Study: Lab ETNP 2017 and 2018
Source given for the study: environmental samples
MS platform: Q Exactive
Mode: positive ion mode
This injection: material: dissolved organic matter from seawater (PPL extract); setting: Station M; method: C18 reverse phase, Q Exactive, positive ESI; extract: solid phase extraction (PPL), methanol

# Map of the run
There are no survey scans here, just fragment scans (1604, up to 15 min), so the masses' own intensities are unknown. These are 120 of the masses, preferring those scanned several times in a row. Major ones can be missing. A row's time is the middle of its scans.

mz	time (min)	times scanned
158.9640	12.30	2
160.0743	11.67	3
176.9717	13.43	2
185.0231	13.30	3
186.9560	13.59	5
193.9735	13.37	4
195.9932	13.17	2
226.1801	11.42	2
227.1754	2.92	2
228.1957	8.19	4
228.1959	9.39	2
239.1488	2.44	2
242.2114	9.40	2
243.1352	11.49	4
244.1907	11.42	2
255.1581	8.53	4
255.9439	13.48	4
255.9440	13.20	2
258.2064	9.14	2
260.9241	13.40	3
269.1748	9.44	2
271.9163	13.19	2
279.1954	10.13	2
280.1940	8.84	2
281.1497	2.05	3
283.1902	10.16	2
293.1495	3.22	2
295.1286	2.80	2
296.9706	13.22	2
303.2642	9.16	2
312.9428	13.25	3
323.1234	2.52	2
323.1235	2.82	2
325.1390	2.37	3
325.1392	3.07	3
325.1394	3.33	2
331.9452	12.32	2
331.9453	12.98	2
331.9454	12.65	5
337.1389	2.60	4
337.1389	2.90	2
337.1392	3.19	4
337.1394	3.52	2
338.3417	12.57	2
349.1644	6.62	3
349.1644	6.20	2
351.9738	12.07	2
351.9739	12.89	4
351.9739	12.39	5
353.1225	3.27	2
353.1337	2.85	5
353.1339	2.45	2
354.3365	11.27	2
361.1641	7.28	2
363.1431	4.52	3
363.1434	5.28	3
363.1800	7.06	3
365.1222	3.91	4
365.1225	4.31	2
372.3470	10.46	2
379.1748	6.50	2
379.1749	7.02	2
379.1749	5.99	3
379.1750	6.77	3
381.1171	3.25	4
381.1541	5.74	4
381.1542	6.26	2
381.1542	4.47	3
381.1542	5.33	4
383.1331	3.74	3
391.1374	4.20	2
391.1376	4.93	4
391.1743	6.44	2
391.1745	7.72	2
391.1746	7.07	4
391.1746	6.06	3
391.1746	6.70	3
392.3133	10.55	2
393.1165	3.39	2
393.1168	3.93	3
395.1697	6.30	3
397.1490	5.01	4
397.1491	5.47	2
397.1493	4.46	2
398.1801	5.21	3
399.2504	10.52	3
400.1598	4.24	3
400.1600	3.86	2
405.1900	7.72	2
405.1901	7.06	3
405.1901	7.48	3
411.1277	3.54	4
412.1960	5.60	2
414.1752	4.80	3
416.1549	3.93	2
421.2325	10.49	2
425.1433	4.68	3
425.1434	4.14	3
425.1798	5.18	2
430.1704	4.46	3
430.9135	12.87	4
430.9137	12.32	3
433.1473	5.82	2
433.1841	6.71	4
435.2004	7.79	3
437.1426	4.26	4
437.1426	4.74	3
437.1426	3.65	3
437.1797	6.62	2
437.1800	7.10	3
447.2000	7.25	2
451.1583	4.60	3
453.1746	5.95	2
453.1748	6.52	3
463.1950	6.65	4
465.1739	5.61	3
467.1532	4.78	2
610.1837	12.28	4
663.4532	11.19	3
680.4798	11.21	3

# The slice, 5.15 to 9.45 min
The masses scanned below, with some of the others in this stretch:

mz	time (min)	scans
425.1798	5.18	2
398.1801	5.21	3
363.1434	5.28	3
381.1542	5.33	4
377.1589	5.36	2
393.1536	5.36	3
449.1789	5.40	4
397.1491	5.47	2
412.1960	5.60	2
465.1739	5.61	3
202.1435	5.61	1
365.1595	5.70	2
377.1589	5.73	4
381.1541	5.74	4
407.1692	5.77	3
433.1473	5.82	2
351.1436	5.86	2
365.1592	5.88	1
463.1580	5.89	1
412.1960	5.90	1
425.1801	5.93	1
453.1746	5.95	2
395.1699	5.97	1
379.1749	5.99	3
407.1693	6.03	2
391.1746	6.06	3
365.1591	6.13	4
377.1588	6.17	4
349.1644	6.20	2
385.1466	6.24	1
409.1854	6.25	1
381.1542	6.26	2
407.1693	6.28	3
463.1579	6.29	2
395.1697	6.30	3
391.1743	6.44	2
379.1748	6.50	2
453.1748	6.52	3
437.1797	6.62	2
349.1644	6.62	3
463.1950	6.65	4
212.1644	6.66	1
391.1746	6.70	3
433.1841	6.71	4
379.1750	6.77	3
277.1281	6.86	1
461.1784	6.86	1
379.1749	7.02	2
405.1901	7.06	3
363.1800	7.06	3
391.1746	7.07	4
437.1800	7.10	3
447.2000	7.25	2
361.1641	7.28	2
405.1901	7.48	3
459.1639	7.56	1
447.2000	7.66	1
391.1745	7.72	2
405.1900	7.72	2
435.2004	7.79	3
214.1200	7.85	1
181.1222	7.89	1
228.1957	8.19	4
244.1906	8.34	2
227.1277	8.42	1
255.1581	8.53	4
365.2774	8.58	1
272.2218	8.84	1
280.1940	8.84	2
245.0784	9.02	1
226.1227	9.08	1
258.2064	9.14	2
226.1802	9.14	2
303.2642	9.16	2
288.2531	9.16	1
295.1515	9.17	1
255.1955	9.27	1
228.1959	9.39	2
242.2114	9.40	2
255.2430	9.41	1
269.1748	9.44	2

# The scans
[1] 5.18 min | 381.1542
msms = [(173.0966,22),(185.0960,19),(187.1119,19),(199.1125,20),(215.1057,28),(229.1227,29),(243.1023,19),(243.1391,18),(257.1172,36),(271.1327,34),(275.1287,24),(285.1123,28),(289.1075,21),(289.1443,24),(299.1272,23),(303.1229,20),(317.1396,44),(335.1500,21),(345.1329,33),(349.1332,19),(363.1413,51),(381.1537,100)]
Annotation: Ion C19H25O8+, likely [M+H]+ of C19H24O8; structure open. Estimated probability 0.93.
Fragment ions:
381.1537 C19H25O8+ (precursor)
345.1329 C19H21O6+
335.1500 C18H23O6+
303.1229 C17H19O5+
299.1272 C18H19O4+
289.1443 C17H21O4+
289.1075 C16H17O5+
285.1123 C17H17O4+
275.1287 C16H19O4+
271.1327 C17H19O3+
257.1172 C16H17O3+
243.1023 C15H15O3+
229.1227 C15H17O2+
199.1125 C14H15O+
187.1119 C13H15O+
185.0960 C13H13O+
173.0966 C12H13O+

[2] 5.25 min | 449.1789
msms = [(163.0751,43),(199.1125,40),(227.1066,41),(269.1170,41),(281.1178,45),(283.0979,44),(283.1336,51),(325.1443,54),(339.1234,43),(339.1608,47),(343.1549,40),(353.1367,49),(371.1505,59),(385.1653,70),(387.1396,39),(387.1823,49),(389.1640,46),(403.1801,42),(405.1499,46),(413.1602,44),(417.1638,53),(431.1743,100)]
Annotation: Ion C23H29O9+, likely [M+H]+ of C23H28O9; structure open. This scan alone may not settle the call. Estimated probability 0.77.
Fragment ions:
413.1602 C23H25O7+
385.1653 C22H25O6+
343.1549 C20H23O5+
339.1234 C20H19O5+
325.1443 C20H21O4+
283.1336 C18H19O3+
281.1178 C18H17O3+
269.1170 C17H17O3+
227.1066 C15H15O2+
199.1125 C14H15O+
163.0751 C10H11O2+

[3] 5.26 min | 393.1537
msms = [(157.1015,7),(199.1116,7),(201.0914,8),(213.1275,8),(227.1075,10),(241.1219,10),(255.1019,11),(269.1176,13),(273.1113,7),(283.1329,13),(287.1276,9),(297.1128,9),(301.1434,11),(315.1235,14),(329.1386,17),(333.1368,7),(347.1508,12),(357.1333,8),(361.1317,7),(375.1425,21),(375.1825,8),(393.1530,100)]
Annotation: Ion C20H25O8+, likely [M+H]+ of C20H24O8; structure open. Estimated probability 0.91.
Fragment ions:
393.1530 C20H25O8+ (precursor)
357.1333 C20H21O6+
329.1386 C19H21O5+
315.1235 C18H19O5+
301.1434 C18H21O4+
297.1128 C18H17O4+
287.1276 C17H19O4+
283.1329 C18H19O3+
273.1113 C16H17O4+
269.1176 C17H17O3+
255.1019 C16H15O3+
241.1219 C16H17O2+
227.1075 C15H15O2+
213.1275 C15H17O+
201.0914 C13H13O2+
199.1116 C14H15O+
157.1015 C12H13+

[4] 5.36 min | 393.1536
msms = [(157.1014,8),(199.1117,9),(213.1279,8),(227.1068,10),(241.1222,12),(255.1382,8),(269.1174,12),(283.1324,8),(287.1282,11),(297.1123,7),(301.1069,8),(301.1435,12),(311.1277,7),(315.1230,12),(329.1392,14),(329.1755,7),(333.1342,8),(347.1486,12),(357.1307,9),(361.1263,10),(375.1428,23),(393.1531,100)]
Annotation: Ion C20H25O8+, likely [M+H]+ of C20H24O8; structure open. Estimated probability 0.89.
Fragment ions:
393.1531 C20H25O8+ (precursor)
375.1428 C20H23O7+
347.1486 C19H23O6+
333.1342 C18H21O6+
329.1392 C19H21O5+
315.1230 C18H19O5+
311.1277 C19H19O4+
301.1435 C18H21O4+
301.1069 C17H17O5+
297.1123 C18H17O4+
287.1282 C17H19O4+
283.1324 C18H19O3+
269.1174 C17H17O3+
255.1382 C17H19O2+
241.1222 C16H17O2+
227.1068 C15H15O2+
213.1279 C15H17O+
199.1117 C14H15O+
157.1014 C12H13+

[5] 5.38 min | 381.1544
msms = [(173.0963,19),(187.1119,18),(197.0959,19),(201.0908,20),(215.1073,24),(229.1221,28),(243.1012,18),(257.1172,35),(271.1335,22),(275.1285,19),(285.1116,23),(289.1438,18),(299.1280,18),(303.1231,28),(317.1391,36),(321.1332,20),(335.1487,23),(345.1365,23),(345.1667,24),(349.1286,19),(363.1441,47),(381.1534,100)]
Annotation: The ion is C19H25O8+. Estimated probability 1.00.
Fragment ions:
381.1534 C19H25O8+ (precursor)
363.1441 C19H23O7+
349.1286 C18H21O7+
335.1487 C18H23O6+
321.1332 C17H21O6+
317.1391 C18H21O5+
303.1231 C17H19O5+
299.1280 C18H19O4+
289.1438 C17H21O4+
285.1116 C17H17O4+
275.1285 C16H19O4+
271.1335 C17H19O3+
257.1172 C16H17O3+
243.1012 C15H15O3+
229.1221 C15H17O2+
215.1073 C14H15O2+
201.0908 C13H13O2+
197.0959 C14H13O+
187.1119 C13H15O+
173.0963 C12H13O+

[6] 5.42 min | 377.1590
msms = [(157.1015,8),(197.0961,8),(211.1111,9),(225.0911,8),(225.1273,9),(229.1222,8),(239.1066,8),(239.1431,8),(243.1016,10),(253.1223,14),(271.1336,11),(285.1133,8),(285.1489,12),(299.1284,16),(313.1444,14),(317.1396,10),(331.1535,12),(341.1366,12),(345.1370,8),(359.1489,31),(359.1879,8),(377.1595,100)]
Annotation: Best ion formula, uncertain: C20H25O7+. Estimated probability 0.80.
Fragment ions:
377.1595 C20H25O7+ (precursor)
359.1489 C20H23O6+
331.1535 C19H23O5+
313.1444 C19H21O4+
299.1284 C18H19O4+
285.1489 C18H21O3+
271.1336 C17H19O3+
253.1223 C17H17O2+
243.1016 C15H15O3+
239.1431 C17H19O+
239.1066 C16H15O2+
229.1222 C15H17O2+
225.1273 C16H17O+
225.0911 C15H13O2+
211.1111 C15H15O+
197.0961 C14H13O+
157.1015 C12H13+

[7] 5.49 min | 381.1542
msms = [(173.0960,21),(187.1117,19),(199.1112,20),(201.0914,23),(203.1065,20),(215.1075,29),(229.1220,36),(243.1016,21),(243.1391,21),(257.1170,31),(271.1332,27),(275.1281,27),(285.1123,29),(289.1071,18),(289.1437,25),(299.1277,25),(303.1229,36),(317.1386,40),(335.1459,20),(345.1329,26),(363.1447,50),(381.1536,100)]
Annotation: Ion C19H25O8+, likely [M+H]+ of C19H24O8; structure open. Estimated probability 0.91.
Fragment ions:
381.1536 C19H25O8+ (precursor)
363.1447 C19H23O7+
345.1329 C19H21O6+
317.1386 C18H21O5+
303.1229 C17H19O5+
299.1277 C18H19O4+
289.1437 C17H21O4+
289.1071 C16H17O5+
285.1123 C17H17O4+
275.1281 C16H19O4+
271.1332 C17H19O3+
257.1170 C16H17O3+
243.1016 C15H15O3+
229.1220 C15H17O2+
215.1075 C14H15O2+
203.1065 C13H15O2+
201.0914 C13H13O2+
199.1112 C14H15O+
187.1117 C13H15O+
173.0960 C12H13O+

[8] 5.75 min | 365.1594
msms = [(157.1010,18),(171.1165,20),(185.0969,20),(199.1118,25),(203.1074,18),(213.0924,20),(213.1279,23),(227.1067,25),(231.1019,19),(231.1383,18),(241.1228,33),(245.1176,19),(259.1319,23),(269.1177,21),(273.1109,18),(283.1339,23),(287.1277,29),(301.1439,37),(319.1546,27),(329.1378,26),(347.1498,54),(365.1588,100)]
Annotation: Ion C19H25O7+, likely [M+H]+ of C19H24O7; structure open. Estimated probability 0.95.
Fragment ions:
365.1588 C19H25O7+ (precursor)
347.1498 C19H23O6+
329.1378 C19H21O5+
319.1546 C18H23O5+
301.1439 C18H21O4+
287.1277 C17H19O4+
269.1177 C17H17O3+
245.1176 C15H17O3+
241.1228 C16H17O2+
231.1383 C15H19O2+
231.1019 C14H15O3+
227.1067 C15H15O2+
213.1279 C15H17O+
203.1074 C13H15O2+
199.1118 C14H15O+
185.0969 C13H13O+
171.1165 C13H15+
157.1010 C12H13+

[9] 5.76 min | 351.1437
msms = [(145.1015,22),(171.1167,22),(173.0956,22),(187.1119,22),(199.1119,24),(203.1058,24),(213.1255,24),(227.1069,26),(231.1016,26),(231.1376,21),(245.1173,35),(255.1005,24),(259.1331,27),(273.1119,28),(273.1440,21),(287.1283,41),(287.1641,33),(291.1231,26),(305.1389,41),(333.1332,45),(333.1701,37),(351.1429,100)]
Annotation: Ion C18H23O7+, likely [M+H]+ of C18H22O7; structure open. Estimated probability 0.87.
Fragment ions:
351.1429 C18H23O7+ (precursor)
333.1332 C18H21O6+
305.1389 C17H21O5+
291.1231 C16H19O5+
287.1283 C17H19O4+
273.1119 C16H17O4+
259.1331 C16H19O3+
245.1173 C15H17O3+
231.1376 C15H19O2+
231.1016 C14H15O3+
227.1069 C15H15O2+
203.1058 C13H15O2+
199.1119 C14H15O+
187.1119 C13H15O+
173.0956 C12H13O+
171.1167 C13H15+
145.1015 C11H13+

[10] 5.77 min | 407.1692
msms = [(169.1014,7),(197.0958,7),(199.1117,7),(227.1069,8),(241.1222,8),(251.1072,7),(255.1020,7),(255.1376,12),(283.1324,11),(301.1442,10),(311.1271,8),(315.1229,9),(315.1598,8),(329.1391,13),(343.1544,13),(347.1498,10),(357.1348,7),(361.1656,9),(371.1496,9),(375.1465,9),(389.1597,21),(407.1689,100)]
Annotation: Ion C21H27O8+, likely [M+H]+ of C21H26O8; structure open. Estimated probability 0.90.
Fragment ions:
407.1689 C21H27O8+ (precursor)
389.1597 C21H25O7+
371.1496 C21H23O6+
361.1656 C20H25O6+
347.1498 C19H23O6+
343.1544 C20H23O5+
329.1391 C19H21O5+
315.1598 C19H23O4+
315.1229 C18H19O5+
311.1271 C19H19O4+
301.1442 C18H21O4+
283.1324 C18H19O3+
255.1376 C17H19O2+
255.1020 C16H15O3+
241.1222 C16H17O2+
227.1069 C15H15O2+
199.1117 C14H15O+
197.0958 C14H13O+
169.1014 C13H13+

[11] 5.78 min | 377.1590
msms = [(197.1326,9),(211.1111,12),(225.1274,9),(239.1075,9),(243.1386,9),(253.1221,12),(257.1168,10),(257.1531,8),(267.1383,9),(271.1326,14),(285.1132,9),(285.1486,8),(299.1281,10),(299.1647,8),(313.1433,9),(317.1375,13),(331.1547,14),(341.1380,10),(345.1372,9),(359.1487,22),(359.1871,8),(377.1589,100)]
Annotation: The ion is C20H25O7+. Estimated probability 1.00.
Fragment ions:
377.1589 C20H25O7+ (precursor)
359.1487 C20H23O6+
341.1380 C20H21O5+
331.1547 C19H23O5+
317.1375 C18H21O5+
313.1433 C19H21O4+
299.1647 C19H23O3+
299.1281 C18H19O4+
285.1486 C18H21O3+
285.1132 C17H17O4+
271.1326 C17H19O3+
267.1383 C18H19O2+
257.1531 C17H21O2+
257.1168 C16H17O3+
253.1221 C17H17O2+
243.1386 C16H19O2+
239.1075 C16H15O2+
225.1274 C16H17O+
211.1111 C15H15O+
197.1326 C15H17+

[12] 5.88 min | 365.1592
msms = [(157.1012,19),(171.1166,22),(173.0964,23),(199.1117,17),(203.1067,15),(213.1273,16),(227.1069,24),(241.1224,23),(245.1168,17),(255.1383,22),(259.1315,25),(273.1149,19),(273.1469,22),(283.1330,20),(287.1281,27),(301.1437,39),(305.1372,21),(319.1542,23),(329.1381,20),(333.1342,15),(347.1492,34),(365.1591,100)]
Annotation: Ion C19H25O7+, likely [M+H]+ of C19H24O7; structure open. Estimated probability 0.88.
Fragment ions:
365.1591 C19H25O7+ (precursor)
347.1492 C19H23O6+
333.1342 C18H21O6+
329.1381 C19H21O5+
319.1542 C18H23O5+
301.1437 C18H21O4+
287.1281 C17H19O4+
283.1330 C18H19O3+
255.1383 C17H19O2+
245.1168 C15H17O3+
241.1224 C16H17O2+
227.1069 C15H15O2+
213.1273 C15H17O+
203.1067 C13H15O2+
199.1117 C14H15O+
173.0964 C12H13O+
171.1166 C13H15+
157.1012 C12H13+

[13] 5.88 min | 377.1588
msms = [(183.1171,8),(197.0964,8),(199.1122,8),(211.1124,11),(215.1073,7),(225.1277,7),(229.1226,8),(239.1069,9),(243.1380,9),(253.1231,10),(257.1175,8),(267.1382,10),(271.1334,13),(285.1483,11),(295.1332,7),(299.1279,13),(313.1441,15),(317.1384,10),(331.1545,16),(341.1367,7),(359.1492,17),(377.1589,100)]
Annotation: The ion is C20H25O7+. Estimated probability 1.00.
Fragment ions:
377.1589 C20H25O7+ (precursor)
359.1492 C20H23O6+
331.1545 C19H23O5+
317.1384 C18H21O5+
313.1441 C19H21O4+
299.1279 C18H19O4+
295.1332 C19H19O3+
285.1483 C18H21O3+
271.1334 C17H19O3+
267.1382 C18H19O2+
257.1175 C16H17O3+
253.1231 C17H17O2+
243.1380 C16H19O2+
239.1069 C16H15O2+
229.1226 C15H17O2+
225.1277 C16H17O+
215.1073 C14H15O2+
211.1124 C15H15O+
199.1122 C14H15O+
197.0964 C14H13O+
183.1171 C14H15+

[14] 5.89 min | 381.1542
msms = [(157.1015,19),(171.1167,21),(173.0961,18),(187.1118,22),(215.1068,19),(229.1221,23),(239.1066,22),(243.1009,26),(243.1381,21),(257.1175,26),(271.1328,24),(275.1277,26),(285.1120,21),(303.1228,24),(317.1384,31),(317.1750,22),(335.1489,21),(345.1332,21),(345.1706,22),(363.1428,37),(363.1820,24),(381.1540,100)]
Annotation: Ion C19H25O8+, likely [M+H]+ of C19H24O8; structure open. Estimated probability 0.92.
Fragment ions:
381.1540 C19H25O8+ (precursor)
363.1428 C19H23O7+
345.1332 C19H21O6+
335.1489 C18H23O6+
317.1384 C18H21O5+
303.1228 C17H19O5+
285.1120 C17H17O4+
275.1277 C16H19O4+
271.1328 C17H19O3+
257.1175 C16H17O3+
243.1381 C16H19O2+
243.1009 C15H15O3+
239.1066 C16H15O2+
229.1221 C15H17O2+
215.1068 C14H15O2+
187.1118 C13H15O+
173.0961 C12H13O+
171.1167 C13H15+
157.1015 C12H13+

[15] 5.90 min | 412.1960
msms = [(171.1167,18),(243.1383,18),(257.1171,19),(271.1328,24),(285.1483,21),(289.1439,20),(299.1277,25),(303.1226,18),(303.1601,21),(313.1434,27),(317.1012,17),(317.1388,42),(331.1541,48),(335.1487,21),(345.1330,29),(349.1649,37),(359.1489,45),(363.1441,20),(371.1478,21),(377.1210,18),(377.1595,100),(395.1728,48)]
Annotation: Ion C20H30NO8+, likely [M+NH4]+ of C20H26O8; structure open. Estimated probability 0.96.
Fragment ions:
377.1595 C20H25O7+
363.1441 C19H23O7+
359.1489 C20H23O6+
349.1649 C19H25O6+
345.1330 C19H21O6+
335.1487 C18H23O6+
331.1541 C19H23O5+
317.1388 C18H21O5+
317.1012 C17H17O6+
313.1434 C19H21O4+
303.1601 C18H23O4+
303.1226 C17H19O5+
299.1277 C18H19O4+
289.1439 C17H21O4+
285.1483 C18H21O3+
271.1328 C17H19O3+
243.1383 C16H19O2+
171.1167 C13H15+

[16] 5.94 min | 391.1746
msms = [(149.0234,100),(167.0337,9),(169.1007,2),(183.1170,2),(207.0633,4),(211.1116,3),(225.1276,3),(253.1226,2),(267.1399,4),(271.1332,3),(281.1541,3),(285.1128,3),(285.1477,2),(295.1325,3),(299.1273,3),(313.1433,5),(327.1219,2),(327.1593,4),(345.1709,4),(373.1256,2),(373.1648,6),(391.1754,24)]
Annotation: The ion is C21H27O7+. Estimated probability 1.00.
Fragment ions:
391.1754 C21H27O7+ (precursor)
373.1648 C21H25O6+
313.1433 C19H21O4+
167.0337 C8H7O4+
149.0234 C8H5O3+

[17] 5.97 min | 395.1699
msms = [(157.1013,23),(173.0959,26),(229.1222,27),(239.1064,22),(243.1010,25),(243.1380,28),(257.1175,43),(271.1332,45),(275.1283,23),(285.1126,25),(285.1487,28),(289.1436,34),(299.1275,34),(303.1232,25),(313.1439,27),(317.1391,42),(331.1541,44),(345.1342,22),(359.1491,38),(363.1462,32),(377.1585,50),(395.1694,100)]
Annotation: Elutes with scan 15, and the two masses fit one molecule, C20H26O8, as [M+NH4]+ there and [M+H]+ here. That would make the ion C20H27O8+.
Fragment ions:
395.1694 C20H27O8+ (precursor)
377.1585 C20H25O7+
359.1491 C20H23O6+
345.1342 C19H21O6+
331.1541 C19H23O5+
317.1391 C18H21O5+
313.1439 C19H21O4+
303.1232 C17H19O5+
299.1275 C18H19O4+
289.1436 C17H21O4+
285.1487 C18H21O3+
285.1126 C17H17O4+
275.1283 C16H19O4+
271.1332 C17H19O3+
257.1175 C16H17O3+
243.1380 C16H19O2+
243.1010 C15H15O3+
229.1222 C15H17O2+
173.0959 C12H13O+
157.1013 C12H13+

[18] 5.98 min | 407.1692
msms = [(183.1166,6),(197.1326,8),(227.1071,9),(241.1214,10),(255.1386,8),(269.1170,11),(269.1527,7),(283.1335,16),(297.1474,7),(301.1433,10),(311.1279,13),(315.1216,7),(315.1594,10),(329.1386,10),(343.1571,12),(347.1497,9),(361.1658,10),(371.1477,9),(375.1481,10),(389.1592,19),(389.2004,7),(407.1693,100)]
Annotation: The ion is C21H27O8+. Estimated probability 1.00.
Fragment ions:
407.1693 C21H27O8+ (precursor)
389.1592 C21H25O7+
361.1658 C20H25O6+
347.1497 C19H23O6+
329.1386 C19H21O5+
315.1594 C19H23O4+
311.1279 C19H19O4+
301.1433 C18H21O4+
283.1335 C18H19O3+
269.1527 C18H21O2+
269.1170 C17H17O3+
255.1386 C17H19O2+
241.1214 C16H17O2+
227.1071 C15H15O2+
197.1326 C15H17+
183.1166 C14H15+

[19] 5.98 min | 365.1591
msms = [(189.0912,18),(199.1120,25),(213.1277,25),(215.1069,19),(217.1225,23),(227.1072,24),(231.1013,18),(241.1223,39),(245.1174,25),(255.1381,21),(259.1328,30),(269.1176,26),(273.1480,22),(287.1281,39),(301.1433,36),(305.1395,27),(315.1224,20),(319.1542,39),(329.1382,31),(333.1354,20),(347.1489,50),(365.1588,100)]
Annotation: Ion C19H25O7+, likely [M+H]+ of C19H24O7; structure open. Estimated probability 0.86.
Fragment ions:
365.1588 C19H25O7+ (precursor)
347.1489 C19H23O6+
329.1382 C19H21O5+
319.1542 C18H23O5+
315.1224 C18H19O5+
301.1433 C18H21O4+
287.1281 C17H19O4+
273.1480 C17H21O3+
269.1176 C17H17O3+
259.1328 C16H19O3+
255.1381 C17H19O2+
245.1174 C15H17O3+
241.1223 C16H17O2+
231.1013 C14H15O3+
227.1072 C15H15O2+
217.1225 C14H17O2+
215.1069 C14H15O2+
213.1277 C15H17O+
199.1120 C14H15O+
189.0912 C12H13O2+

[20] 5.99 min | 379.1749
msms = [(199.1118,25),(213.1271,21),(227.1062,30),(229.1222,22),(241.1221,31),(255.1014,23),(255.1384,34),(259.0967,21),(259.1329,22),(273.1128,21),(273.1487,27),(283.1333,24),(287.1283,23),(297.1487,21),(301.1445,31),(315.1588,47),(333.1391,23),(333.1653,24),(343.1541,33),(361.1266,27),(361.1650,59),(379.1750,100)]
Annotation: Ion C20H27O7+, likely [M+H]+ of C20H26O7; structure open. Estimated probability 0.94.
Fragment ions:
379.1750 C20H27O7+ (precursor)
361.1650 C20H25O6+
343.1541 C20H23O5+
315.1588 C19H23O4+
297.1487 C19H21O3+
287.1283 C17H19O4+
283.1333 C18H19O3+
273.1487 C17H21O3+
273.1128 C16H17O4+
259.1329 C16H19O3+
259.0967 C15H15O4+
255.1384 C17H19O2+
241.1221 C16H17O2+
229.1222 C15H17O2+
227.1062 C15H15O2+
213.1271 C15H17O+
199.1118 C14H15O+

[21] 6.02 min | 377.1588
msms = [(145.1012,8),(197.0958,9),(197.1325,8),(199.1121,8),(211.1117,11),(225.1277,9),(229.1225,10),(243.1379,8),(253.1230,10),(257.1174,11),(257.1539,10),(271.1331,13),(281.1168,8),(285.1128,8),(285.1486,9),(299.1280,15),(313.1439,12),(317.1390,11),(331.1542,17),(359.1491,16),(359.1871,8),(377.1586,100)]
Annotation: The ion is C20H25O7+. Estimated probability 1.00.
Fragment ions:
377.1586 C20H25O7+ (precursor)
359.1491 C20H23O6+
331.1542 C19H23O5+
317.1390 C18H21O5+
313.1439 C19H21O4+
299.1280 C18H19O4+
285.1486 C18H21O3+
285.1128 C17H17O4+
281.1168 C18H17O3+
271.1331 C17H19O3+
257.1539 C17H21O2+
257.1174 C16H17O3+
253.1230 C17H17O2+
243.1379 C16H19O2+
229.1225 C15H17O2+
225.1277 C16H17O+
211.1117 C15H15O+
199.1121 C14H15O+
197.1325 C15H17+
197.0958 C14H13O+
145.1012 C11H13+

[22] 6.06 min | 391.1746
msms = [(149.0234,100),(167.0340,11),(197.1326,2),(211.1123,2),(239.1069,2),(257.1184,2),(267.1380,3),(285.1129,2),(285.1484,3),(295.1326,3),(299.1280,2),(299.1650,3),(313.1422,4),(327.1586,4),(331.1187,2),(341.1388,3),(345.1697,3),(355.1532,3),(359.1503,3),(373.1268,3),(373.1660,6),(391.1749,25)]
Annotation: The ion is C21H27O7+. Estimated probability 1.00.
Fragment ions:
391.1749 C21H27O7+ (precursor)
327.1586 C20H23O4+
167.0340 C8H7O4+
149.0234 C8H5O3+

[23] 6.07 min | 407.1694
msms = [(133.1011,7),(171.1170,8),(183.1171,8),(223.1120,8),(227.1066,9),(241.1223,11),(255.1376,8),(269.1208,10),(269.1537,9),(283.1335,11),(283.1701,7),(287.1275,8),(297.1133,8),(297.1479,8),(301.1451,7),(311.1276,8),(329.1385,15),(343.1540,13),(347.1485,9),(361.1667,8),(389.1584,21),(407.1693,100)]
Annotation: Ion C21H27O8+, likely [M+H]+ of C21H26O8; structure open. Estimated probability 0.85.
Fragment ions:
407.1693 C21H27O8+ (precursor)
389.1584 C21H25O7+
347.1485 C19H23O6+
343.1540 C20H23O5+
329.1385 C19H21O5+
311.1276 C19H19O4+
297.1479 C19H21O3+
287.1275 C17H19O4+
283.1701 C19H23O2+
283.1335 C18H19O3+
269.1537 C18H21O2+
255.1376 C17H19O2+
241.1223 C16H17O2+
227.1066 C15H15O2+
223.1120 C16H15O+
183.1171 C14H15+
171.1170 C13H15+
133.1011 C10H13+

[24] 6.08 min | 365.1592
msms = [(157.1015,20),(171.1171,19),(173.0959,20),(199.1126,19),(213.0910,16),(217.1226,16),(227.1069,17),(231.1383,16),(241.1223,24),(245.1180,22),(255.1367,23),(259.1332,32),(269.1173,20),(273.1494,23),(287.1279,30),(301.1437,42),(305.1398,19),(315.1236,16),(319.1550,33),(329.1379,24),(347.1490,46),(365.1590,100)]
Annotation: Ion C19H25O7+, likely [M+H]+ of C19H24O7; structure open. Estimated probability 0.87.
Fragment ions:
365.1590 C19H25O7+ (precursor)
347.1490 C19H23O6+
329.1379 C19H21O5+
319.1550 C18H23O5+
315.1236 C18H19O5+
301.1437 C18H21O4+
287.1279 C17H19O4+
273.1494 C17H21O3+
269.1173 C17H17O3+
259.1332 C16H19O3+
245.1180 C15H17O3+
241.1223 C16H17O2+
231.1383 C15H19O2+
227.1069 C15H15O2+
217.1226 C14H17O2+
213.0910 C14H13O2+
199.1126 C14H15O+
173.0959 C12H13O+
171.1171 C13H15+
157.1015 C12H13+

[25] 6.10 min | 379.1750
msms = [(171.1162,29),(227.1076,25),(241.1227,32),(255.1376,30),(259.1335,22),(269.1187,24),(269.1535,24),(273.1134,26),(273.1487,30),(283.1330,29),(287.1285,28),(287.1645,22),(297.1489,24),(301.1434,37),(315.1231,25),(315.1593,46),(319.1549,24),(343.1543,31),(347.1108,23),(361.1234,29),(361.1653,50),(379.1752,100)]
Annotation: Ion C20H27O7+, likely [M+H]+ of C20H26O7; structure open. Estimated probability 0.96.
Fragment ions:
379.1752 C20H27O7+ (precursor)
361.1653 C20H25O6+
343.1543 C20H23O5+
319.1549 C18H23O5+
315.1593 C19H23O4+
315.1231 C18H19O5+
301.1434 C18H21O4+
297.1489 C19H21O3+
287.1645 C18H23O3+
287.1285 C17H19O4+
283.1330 C18H19O3+
273.1487 C17H21O3+
269.1535 C18H21O2+
259.1335 C16H19O3+
255.1376 C17H19O2+
241.1227 C16H17O2+
227.1076 C15H15O2+
171.1162 C13H15+

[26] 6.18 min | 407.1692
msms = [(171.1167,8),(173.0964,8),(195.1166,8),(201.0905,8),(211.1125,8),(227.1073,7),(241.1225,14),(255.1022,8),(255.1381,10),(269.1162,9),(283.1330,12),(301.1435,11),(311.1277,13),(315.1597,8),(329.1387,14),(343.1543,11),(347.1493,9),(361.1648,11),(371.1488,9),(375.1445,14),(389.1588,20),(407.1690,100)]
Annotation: Ion C21H27O8+, likely [M+H]+ of C21H26O8; structure open. Estimated probability 0.91.
Fragment ions:
407.1690 C21H27O8+ (precursor)
389.1588 C21H25O7+
375.1445 C20H23O7+
371.1488 C21H23O6+
361.1648 C20H25O6+
347.1493 C19H23O6+
343.1543 C20H23O5+
329.1387 C19H21O5+
315.1597 C19H23O4+
311.1277 C19H19O4+
301.1435 C18H21O4+
283.1330 C18H19O3+
255.1381 C17H19O2+
255.1022 C16H15O3+
241.1225 C16H17O2+
227.1073 C15H15O2+
211.1125 C15H15O+
201.0905 C13H13O2+
195.1166 C15H15+
173.0964 C12H13O+
171.1167 C13H15+

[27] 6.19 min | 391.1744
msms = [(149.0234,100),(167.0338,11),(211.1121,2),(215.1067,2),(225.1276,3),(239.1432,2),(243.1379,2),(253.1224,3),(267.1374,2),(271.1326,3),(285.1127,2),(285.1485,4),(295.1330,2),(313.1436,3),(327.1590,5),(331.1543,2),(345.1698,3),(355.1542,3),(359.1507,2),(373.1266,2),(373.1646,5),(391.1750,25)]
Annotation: The ion is C21H27O7+. Estimated probability 1.00.
Fragment ions:
391.1750 C21H27O7+ (precursor)
373.1646 C21H25O6+
327.1590 C20H23O4+
167.0338 C8H7O4+
149.0234 C8H5O3+

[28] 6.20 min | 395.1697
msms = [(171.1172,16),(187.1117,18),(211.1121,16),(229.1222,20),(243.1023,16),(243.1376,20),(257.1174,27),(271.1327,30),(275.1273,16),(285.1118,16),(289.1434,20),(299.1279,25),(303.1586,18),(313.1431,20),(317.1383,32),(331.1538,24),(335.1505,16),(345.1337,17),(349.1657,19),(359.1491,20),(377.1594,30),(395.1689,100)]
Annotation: Ion C20H27O8+, likely [M+H]+ of C20H26O8; structure open. Estimated probability 0.95.
Fragment ions:
395.1689 C20H27O8+ (precursor)
377.1594 C20H25O7+
359.1491 C20H23O6+
349.1657 C19H25O6+
345.1337 C19H21O6+
331.1538 C19H23O5+
317.1383 C18H21O5+
313.1431 C19H21O4+
303.1586 C18H23O4+
299.1279 C18H19O4+
289.1434 C17H21O4+
285.1118 C17H17O4+
275.1273 C16H19O4+
271.1327 C17H19O3+
257.1174 C16H17O3+
243.1376 C16H19O2+
243.1023 C15H15O3+
229.1222 C15H17O2+
211.1121 C15H15O+
187.1117 C13H15O+
171.1172 C13H15+

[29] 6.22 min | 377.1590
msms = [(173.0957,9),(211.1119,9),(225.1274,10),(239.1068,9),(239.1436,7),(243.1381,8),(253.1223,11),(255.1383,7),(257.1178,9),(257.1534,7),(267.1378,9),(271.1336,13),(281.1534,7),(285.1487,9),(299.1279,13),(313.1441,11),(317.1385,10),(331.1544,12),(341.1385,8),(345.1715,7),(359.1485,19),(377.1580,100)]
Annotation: The ion is C20H25O7+. Estimated probability 1.00.
Fragment ions:
377.1580 C20H25O7+ (precursor)
359.1485 C20H23O6+
341.1385 C20H21O5+
331.1544 C19H23O5+
317.1385 C18H21O5+
313.1441 C19H21O4+
299.1279 C18H19O4+
285.1487 C18H21O3+
281.1534 C19H21O2+
271.1336 C17H19O3+
267.1378 C18H19O2+
257.1534 C17H21O2+
257.1178 C16H17O3+
255.1383 C17H19O2+
253.1223 C17H17O2+
243.1381 C16H19O2+
239.1436 C17H19O+
239.1068 C16H15O2+
225.1274 C16H17O+
211.1119 C15H15O+
173.0957 C12H13O+

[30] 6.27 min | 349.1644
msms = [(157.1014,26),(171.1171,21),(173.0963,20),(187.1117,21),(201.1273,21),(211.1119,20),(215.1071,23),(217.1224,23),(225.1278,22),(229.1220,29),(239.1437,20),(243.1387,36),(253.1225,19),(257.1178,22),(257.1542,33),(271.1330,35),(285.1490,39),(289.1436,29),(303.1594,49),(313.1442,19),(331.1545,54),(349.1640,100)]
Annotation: The ion is C19H25O6+. Estimated probability 1.00.
Fragment ions:
349.1640 C19H25O6+ (precursor)
331.1545 C19H23O5+
313.1442 C19H21O4+
303.1594 C18H23O4+
289.1436 C17H21O4+
285.1490 C18H21O3+
271.1330 C17H19O3+
257.1542 C17H21O2+
257.1178 C16H17O3+
253.1225 C17H17O2+
243.1387 C16H19O2+
239.1437 C17H19O+
229.1220 C15H17O2+
225.1278 C16H17O+
217.1224 C14H17O2+
215.1071 C14H15O2+
211.1119 C15H15O+
201.1273 C14H17O+
187.1117 C13H15O+
173.0963 C12H13O+
171.1171 C13H15+
157.1014 C12H13+

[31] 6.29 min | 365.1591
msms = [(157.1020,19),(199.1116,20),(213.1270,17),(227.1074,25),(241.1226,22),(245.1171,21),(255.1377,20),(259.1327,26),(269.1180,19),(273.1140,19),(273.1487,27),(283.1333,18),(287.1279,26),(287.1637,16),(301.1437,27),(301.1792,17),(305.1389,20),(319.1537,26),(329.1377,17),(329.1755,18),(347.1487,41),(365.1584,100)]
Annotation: Ion C19H25O7+, likely [M+H]+ of C19H24O7; structure open. Estimated probability 0.93.
Fragment ions:
365.1584 C19H25O7+ (precursor)
347.1487 C19H23O6+
329.1377 C19H21O5+
319.1537 C18H23O5+
305.1389 C17H21O5+
301.1437 C18H21O4+
287.1637 C18H23O3+
287.1279 C17H19O4+
283.1333 C18H19O3+
273.1487 C17H21O3+
269.1180 C17H17O3+
259.1327 C16H19O3+
255.1377 C17H19O2+
245.1171 C15H17O3+
241.1226 C16H17O2+
227.1074 C15H15O2+
213.1270 C15H17O+
199.1116 C14H15O+
157.1020 C12H13+

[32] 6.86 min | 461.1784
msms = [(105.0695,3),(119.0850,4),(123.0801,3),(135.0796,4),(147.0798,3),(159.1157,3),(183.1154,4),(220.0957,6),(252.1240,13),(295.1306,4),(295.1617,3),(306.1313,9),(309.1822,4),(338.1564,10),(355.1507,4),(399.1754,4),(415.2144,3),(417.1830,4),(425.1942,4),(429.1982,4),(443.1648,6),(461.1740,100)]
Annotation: Low-mass fragments fit 123.0801 C8H11O+, 119.0850 C9H11+, 105.0695 C8H9+.

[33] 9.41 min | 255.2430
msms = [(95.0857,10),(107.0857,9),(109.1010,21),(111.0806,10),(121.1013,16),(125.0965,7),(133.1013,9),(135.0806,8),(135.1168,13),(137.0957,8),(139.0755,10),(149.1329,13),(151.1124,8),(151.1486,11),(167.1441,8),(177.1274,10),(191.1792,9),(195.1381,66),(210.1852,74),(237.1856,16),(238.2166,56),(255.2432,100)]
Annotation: Best ion formula, uncertain: C15H31N2O+. Estimated probability 0.63.
Fragment ions:
255.2432 C15H31N2O+ (precursor)
238.2166 C15H28NO+
210.1852 C13H24NO+
191.1792 C14H23+
151.1486 C11H19+
137.0957 C9H13O+
135.1168 C10H15+
135.0806 C9H11O+
133.1013 C10H13+
125.0965 C8H13O+
121.1013 C9H13+
111.0806 C7H11O+
109.1010 C8H13+
107.0857 C8H11+
95.0857 C7H11+

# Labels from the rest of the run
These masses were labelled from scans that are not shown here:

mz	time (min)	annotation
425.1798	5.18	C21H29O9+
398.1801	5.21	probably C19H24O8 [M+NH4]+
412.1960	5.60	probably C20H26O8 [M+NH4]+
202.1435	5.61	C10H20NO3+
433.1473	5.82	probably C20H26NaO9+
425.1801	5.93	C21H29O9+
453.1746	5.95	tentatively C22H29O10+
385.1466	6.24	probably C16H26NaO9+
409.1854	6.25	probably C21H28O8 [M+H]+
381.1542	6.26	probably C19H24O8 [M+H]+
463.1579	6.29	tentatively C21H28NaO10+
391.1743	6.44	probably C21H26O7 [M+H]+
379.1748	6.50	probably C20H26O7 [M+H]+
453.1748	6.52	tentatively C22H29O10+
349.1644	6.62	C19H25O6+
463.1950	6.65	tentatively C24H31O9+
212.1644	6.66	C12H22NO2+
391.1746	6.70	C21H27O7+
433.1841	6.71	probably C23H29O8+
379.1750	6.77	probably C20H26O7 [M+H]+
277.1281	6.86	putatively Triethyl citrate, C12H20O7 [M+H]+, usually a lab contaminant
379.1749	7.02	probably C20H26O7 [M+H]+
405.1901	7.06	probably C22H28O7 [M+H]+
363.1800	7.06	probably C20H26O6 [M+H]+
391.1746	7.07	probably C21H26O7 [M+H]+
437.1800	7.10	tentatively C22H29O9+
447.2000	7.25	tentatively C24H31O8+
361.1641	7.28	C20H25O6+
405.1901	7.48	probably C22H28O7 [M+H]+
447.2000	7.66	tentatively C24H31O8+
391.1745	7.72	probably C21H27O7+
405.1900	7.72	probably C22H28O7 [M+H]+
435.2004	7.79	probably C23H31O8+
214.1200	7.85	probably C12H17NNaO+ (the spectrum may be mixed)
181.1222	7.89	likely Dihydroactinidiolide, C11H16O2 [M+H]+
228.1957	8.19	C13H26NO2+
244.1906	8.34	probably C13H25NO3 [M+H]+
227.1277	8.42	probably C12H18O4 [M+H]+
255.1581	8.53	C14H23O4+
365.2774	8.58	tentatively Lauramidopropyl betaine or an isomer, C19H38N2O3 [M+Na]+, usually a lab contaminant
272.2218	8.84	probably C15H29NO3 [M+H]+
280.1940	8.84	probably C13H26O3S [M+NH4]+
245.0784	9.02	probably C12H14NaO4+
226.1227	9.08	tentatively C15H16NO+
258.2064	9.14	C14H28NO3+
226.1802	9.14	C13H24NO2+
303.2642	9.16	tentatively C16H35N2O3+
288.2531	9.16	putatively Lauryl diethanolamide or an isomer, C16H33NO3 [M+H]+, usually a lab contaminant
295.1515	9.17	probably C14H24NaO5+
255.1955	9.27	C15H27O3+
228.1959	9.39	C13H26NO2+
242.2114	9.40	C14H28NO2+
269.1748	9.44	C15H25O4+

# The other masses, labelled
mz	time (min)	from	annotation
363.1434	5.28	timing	probably [M+H-H2O]+ of the molecule that gives 381.1542 (C19H24O8)
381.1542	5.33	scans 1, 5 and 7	probably C19H24O8 [M+H]+
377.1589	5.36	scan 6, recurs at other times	tentatively C20H25O7+ (perhaps background, or a peak's tail)
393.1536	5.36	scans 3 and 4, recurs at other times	probably C20H24O8 [M+H]+ (perhaps background, or a peak's tail)
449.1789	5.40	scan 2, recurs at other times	probably C23H28O9 [M+H]+ (perhaps background, or a peak's tail)
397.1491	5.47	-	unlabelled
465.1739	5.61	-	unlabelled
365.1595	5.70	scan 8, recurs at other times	probably C19H24O7 [M+H]+ (perhaps background, or a peak's tail)
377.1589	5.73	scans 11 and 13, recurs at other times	C20H25O7+ (perhaps background, or a peak's tail)
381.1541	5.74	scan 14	probably C19H24O8 [M+H]+
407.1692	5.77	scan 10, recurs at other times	probably C21H26O8 [M+H]+ (perhaps background, or a peak's tail)
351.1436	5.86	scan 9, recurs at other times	probably C18H22O7 [M+H]+ (perhaps background, or a peak's tail)
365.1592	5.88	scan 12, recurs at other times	probably C19H24O7 [M+H]+ (perhaps background, or a peak's tail)
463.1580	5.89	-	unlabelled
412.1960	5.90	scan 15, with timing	probably [M+NH4]+ of the molecule that gives 395.1699 (C20H26O8)
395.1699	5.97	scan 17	probably C20H26O8 [M+H]+
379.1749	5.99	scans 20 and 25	probably C20H26O7 [M+H]+
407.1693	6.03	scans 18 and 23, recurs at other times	probably C21H26O8 [M+H]+ (perhaps background, or a peak's tail)
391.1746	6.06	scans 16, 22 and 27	C21H27O7+
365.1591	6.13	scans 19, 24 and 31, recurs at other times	probably C19H24O7 [M+H]+ (perhaps background, or a peak's tail)
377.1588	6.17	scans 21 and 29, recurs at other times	C20H25O7+ (perhaps background, or a peak's tail)
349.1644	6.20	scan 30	C19H25O6+
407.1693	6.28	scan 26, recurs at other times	probably C21H26O8 [M+H]+ (perhaps background, or a peak's tail)
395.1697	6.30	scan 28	probably C20H26O8 [M+H]+
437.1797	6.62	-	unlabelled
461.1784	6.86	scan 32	unlabelled
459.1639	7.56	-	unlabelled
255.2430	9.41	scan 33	tentatively C15H31N2O+

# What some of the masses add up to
- At 5.33 min, 2 masses probably come from one molecule, C19H24O8: 381.1542 [M+H]+ and 363.1434 [M+H-H2O]+.
- At 5.97 min, 2 masses probably come from one molecule, C20H26O8: 395.1699 [M+H]+ and 412.1960 [M+NH4]+.